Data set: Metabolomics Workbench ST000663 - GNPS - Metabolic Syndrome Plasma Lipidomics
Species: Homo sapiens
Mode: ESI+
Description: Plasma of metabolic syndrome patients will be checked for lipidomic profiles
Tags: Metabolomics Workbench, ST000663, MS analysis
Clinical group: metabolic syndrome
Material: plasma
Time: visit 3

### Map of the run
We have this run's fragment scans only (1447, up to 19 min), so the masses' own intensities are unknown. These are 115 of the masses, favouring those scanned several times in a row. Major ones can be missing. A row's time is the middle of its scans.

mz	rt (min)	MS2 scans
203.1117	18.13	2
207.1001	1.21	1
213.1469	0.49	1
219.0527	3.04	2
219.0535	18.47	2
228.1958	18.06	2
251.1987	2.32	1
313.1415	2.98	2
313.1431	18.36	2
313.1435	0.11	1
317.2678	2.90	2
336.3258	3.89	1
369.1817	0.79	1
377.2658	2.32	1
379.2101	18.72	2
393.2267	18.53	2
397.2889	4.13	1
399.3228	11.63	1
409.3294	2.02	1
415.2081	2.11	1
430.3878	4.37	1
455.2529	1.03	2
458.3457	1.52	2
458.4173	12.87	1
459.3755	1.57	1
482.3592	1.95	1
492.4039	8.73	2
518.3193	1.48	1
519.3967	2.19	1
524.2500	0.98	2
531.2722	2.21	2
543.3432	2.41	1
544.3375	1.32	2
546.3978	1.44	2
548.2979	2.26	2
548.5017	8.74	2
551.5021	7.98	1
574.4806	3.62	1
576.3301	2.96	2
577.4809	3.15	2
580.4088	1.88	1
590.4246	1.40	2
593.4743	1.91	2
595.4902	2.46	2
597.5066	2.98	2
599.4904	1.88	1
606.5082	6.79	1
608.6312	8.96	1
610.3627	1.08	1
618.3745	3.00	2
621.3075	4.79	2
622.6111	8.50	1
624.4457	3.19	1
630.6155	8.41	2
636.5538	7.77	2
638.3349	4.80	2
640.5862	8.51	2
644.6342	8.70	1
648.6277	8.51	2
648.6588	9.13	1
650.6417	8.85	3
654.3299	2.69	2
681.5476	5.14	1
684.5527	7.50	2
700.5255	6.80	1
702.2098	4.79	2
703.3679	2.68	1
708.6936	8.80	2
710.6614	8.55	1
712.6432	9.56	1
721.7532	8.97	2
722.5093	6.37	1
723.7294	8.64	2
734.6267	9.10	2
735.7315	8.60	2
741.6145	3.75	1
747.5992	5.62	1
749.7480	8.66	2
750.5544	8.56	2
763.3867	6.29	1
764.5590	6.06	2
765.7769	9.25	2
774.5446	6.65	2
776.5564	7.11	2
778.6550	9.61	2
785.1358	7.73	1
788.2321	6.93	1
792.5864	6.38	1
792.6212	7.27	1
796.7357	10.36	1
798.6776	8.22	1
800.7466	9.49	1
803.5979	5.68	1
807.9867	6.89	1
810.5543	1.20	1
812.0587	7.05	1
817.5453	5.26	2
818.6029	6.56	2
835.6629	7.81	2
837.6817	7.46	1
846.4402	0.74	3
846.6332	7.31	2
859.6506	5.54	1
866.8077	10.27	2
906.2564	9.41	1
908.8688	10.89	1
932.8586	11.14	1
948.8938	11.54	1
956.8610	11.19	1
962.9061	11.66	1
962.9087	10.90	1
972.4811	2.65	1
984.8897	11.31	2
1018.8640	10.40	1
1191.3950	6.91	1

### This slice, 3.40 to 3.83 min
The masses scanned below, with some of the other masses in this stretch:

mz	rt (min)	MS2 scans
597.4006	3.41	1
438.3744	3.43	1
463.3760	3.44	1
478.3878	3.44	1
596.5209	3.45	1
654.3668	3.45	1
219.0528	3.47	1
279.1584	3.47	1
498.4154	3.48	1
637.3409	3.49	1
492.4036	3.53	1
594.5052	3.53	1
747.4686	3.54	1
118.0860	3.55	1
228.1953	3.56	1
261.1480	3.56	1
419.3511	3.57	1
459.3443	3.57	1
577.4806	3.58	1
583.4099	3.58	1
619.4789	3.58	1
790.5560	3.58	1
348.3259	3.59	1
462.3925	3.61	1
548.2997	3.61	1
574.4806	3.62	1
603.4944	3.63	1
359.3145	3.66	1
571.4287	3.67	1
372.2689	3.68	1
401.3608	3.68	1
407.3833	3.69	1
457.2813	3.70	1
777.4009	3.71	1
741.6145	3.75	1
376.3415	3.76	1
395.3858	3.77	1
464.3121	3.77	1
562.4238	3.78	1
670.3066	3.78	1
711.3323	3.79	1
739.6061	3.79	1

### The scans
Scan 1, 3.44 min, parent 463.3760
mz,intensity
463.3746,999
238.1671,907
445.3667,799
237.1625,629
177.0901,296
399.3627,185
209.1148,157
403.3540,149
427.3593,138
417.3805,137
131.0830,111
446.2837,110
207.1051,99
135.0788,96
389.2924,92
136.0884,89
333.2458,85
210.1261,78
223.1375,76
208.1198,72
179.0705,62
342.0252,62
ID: Ion formula probably C29H51O4+.
Ranked candidates for C29H50O4 [M+H]+: 0.21 Alpha-Tocospiro A, CC(=O)C1(O)C(C)=C(C)C(=O)C12CCC(C)(CCCC(C)CCCC(C)CCCC(C)C)O2; 0.11 CC(=O)C12OC(C)(CCCC(C)CCCC(C)CCCC(C)C)CCC1(O)C(=O)C(C)=C2C; 0.06 CC1=C(CCC(C)(O)CCCC(C)CCCC(C)CCCC(C)C)C(=O)C2(C)OC2(C)C1=O; 0.04 CC1=C(C)C(=O)C2(CCC(C)(O)CCCC(C)CCCC(C)CCCC(C)C)OC2(C)C1=O; 0.58 none of these
Assigned peaks: 177.0901: C11H13O2+; 179.0705: C10H11O3+; 237.1625: C18H21+; 399.3627: C28H47O+ loss of CH2O2 + H2O; 427.3593: C29H47O2+ loss of 2 H2O; 445.3667: C29H49O3+ loss of H2O; 463.3746: precursor

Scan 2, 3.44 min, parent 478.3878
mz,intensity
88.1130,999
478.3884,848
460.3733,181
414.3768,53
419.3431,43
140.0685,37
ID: Ion formula probably C29H52NO4+. This scan alone may not settle the call.
Assigned peaks: 88.1130: C5H14N+; 478.3884: precursor

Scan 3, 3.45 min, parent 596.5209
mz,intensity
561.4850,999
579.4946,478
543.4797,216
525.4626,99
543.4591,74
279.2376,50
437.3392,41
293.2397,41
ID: Ion formula probably C36H70NO5+.
Assigned peaks: 525.4626: C36H61O2+; 543.4797: C36H63O3+ loss of 2 H2O + NH3; 561.4850: C36H65O4+ loss of H2O + NH3; 579.4946: C36H67O5+ loss of NH3

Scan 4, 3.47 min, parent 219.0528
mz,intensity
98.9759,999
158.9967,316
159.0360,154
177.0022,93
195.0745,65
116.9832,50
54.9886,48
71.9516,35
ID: Likely metal adduct ion.

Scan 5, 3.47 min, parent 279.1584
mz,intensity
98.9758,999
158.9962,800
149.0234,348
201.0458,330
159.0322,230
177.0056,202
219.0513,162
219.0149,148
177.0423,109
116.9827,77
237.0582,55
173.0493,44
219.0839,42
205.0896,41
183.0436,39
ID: Likely calcium adduct ion: CaC10H27N2O4+.

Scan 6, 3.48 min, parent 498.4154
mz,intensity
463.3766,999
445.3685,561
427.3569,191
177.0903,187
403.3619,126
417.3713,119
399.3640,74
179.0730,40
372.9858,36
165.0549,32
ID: C29H56NO5+; most likely C29H52O5 as [M+NH4]+. No structure assigned.
Assigned peaks: 177.0903: C11H13O2+; 399.3640: C28H47O+; 417.3713: C28H49O2+; 427.3569: C29H47O2+; 445.3685: C29H49O3+ loss of 2 H2O + NH3; 463.3766: C29H51O4+ loss of H2O + NH3

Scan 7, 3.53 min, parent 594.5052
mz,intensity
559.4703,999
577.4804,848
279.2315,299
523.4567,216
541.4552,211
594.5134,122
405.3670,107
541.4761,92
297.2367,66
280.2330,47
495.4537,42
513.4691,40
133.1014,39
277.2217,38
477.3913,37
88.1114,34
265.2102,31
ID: The ion is C36H68NO5+.
Assigned peaks: 279.2315: C18H31O2+; 495.4537: C35H59O+; 513.4691: C35H61O2+; 559.4703: C36H63O4+ loss of H2O + NH3; 577.4804: C36H65O5+ loss of NH3; 594.5134: precursor

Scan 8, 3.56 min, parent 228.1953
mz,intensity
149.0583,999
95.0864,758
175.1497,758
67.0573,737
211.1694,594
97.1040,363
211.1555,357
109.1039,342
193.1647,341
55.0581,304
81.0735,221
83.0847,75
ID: Losses from the precursor: NH3 to 211.1694. Low-mass fragments fit 95.0864 C7H11+, 83.0847 C6H11+.

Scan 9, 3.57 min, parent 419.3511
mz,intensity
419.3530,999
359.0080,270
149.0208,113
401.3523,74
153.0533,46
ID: Ion formula probably C27H47O3+. This scan alone may not settle the call.

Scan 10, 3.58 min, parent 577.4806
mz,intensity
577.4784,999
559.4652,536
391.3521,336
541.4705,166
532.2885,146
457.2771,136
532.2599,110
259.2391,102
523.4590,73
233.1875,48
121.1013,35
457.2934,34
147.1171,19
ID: Ion formula probably C36H65O5+.

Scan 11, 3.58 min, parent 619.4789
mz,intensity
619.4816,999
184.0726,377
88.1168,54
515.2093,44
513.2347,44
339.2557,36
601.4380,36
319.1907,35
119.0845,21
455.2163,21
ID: sphingomyelin; SM 28:1;O2; C33H67N2O6P; [M+H]+.
Assigned peaks: 119.0845: C9H11+; 184.0726: C5H15NO4P+; 619.4816: precursor

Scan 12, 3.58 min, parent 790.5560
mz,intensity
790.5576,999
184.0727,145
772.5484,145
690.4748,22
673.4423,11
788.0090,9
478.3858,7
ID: Ion formula probably C42H81NO10P+. Likely class: Glycerophospholipids.
Assigned peaks: 184.0727: C5H15NO4P+; 673.4423: C36H66O9P+; 690.4748: C36H69NO9P+; 772.5484: C42H79NO9P+ loss of H2O; 790.5576: precursor

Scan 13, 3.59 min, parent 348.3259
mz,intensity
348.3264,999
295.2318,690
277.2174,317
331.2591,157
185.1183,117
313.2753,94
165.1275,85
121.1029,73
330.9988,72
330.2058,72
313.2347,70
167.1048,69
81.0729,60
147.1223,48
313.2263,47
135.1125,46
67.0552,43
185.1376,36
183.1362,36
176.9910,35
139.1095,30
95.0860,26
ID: Ion formula probably C23H42NO+. This spectrum alone may not be enough to confirm it.

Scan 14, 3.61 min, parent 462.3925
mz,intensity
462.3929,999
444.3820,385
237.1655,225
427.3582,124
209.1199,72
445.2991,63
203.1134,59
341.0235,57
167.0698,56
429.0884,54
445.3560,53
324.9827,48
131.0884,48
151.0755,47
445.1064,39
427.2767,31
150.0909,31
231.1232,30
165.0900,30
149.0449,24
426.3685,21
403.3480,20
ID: Ion formula probably C29H52NO3+.

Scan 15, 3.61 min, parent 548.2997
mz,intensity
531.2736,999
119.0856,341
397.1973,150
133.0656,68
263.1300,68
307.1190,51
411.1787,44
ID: C33H42NO6+; most likely C33H38O6 as [M+NH4]+. No structure assigned.
Assigned peaks: 119.0856: C9H11+; 133.0656: C9H9O+; 307.1190: C16H19O6+; 411.1787: C24H27O6+; 531.2736: C33H39O6+ loss of NH3

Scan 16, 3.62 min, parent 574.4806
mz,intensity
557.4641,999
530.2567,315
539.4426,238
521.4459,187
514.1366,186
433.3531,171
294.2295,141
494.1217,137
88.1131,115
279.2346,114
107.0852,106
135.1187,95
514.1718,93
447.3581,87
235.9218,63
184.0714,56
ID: The ion is C36H64NO4+. This scan alone may not settle the call.

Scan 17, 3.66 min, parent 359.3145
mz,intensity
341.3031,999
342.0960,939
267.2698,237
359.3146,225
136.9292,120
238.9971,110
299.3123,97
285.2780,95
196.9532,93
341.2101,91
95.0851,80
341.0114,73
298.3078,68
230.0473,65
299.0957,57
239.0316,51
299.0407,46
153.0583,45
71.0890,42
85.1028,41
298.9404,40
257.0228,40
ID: Tentatively the lipid MG 18:0 (C21H42O4, [M+H]+).
Assigned peaks: 95.0851: C7H11+; 267.2698: C18H35O+ loss of C3H8O3; 285.2780: C18H37O2+ loss of C3H6O2; 341.3031: C21H41O3+ loss of H2O; 359.3146: precursor

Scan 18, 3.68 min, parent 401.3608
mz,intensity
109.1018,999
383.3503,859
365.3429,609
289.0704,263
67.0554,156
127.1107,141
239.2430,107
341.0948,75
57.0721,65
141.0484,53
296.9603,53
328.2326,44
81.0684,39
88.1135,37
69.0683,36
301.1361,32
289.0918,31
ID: Losses from the precursor: H2O to 383.3503. Ranked ion formulas (unconfirmed): C24H49O4+ 0.95. The first would be C24H48O4 as [M+H]+. If C24H49O4+: peaks explained: 383.3503 C24H47O3+, 365.3429 C24H45O2+, 127.1107 C8H15O+, 109.1018 C8H13+.

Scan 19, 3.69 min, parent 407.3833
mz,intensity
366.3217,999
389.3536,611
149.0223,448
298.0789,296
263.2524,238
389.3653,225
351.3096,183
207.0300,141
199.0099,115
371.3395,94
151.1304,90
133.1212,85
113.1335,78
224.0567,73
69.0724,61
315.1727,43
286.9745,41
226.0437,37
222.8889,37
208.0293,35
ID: Low-mass fragments fit 133.1212 C7H17O2+, 113.1335 C8H17+.

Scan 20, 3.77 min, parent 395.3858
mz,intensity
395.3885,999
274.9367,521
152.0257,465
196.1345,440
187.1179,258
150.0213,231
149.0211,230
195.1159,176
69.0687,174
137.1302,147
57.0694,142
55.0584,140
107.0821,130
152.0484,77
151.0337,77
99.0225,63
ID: Ion formula probably C26H51O2+. This scan alone may not settle the call.

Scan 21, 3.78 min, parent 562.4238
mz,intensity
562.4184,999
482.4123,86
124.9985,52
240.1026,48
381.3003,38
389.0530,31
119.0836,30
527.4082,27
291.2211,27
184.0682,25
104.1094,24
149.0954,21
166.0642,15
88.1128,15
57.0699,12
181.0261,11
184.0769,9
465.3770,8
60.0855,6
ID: Tentatively the lipid LPC O-22:2 (C30H60NO6P, [M+H]+).

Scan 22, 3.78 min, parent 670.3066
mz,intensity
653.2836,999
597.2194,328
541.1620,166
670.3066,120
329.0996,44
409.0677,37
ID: Losses from the precursor: NH3 to 653.2836. Ranked ion formulas (unconfirmed): C38H44N3O8+ 0.13; C38H47ClF2NO5+ 0.13; C37H47F2NO6P+ 0.10.

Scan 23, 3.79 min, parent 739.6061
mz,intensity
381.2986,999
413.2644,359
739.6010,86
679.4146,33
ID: Ion formula probably C42H84NaO8+.

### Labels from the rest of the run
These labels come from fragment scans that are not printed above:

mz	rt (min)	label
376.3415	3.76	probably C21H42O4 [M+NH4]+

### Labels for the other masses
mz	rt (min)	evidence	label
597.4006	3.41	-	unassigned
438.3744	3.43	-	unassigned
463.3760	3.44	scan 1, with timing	probably [M+H-H2O]+ of the molecule that gives 498.4154 (C29H52O5)
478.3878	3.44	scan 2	tentatively C29H52NO4+
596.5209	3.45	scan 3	tentatively C36H70NO5+
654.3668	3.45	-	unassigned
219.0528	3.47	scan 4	probably a metal adduct ion
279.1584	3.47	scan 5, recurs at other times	probably a calcium adduct ion (perhaps background, or a peak's tail)
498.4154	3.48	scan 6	probably C29H52O5 [M+NH4]+
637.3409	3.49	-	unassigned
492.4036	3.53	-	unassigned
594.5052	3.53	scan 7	C36H68NO5+
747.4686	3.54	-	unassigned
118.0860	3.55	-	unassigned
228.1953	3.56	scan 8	unassigned
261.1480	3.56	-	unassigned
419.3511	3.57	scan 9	tentatively C27H47O3+
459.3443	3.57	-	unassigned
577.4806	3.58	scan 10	tentatively C36H65O5+
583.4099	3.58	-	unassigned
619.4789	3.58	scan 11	SM 28:1;O2, C33H67N2O6P [M+H]+
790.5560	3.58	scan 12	tentatively C42H81NO10P+
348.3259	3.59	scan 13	tentatively C23H42NO+
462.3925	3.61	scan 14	tentatively C29H52NO3+
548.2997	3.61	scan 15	probably C33H38O6 [M+NH4]+
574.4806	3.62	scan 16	probably C36H64NO4+
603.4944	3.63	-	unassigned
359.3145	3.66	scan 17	tentatively MG 18:0, C21H42O4 [M+H]+
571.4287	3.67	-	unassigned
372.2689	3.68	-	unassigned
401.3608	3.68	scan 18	unassigned
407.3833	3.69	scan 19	unassigned
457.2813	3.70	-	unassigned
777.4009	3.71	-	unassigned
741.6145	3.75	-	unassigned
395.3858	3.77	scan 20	tentatively C26H51O2+
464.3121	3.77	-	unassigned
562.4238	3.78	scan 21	tentatively LPC O-22:2, C30H60NO6P [M+H]+
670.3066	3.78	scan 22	unassigned
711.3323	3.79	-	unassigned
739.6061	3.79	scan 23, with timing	probably [2M+Na]+ of the molecule that gives 376.3415 (C21H42O4)

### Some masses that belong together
- At 3.48 min, 2 masses probably come from one molecule, C29H52O5: 498.4154 [M+NH4]+ and 463.3760 [M+H-H2O]+.
- At 3.76 min, 2 masses probably come from one molecule, C21H42O4: 376.3415 [M+NH4]+ and 739.6061 [2M+Na]+.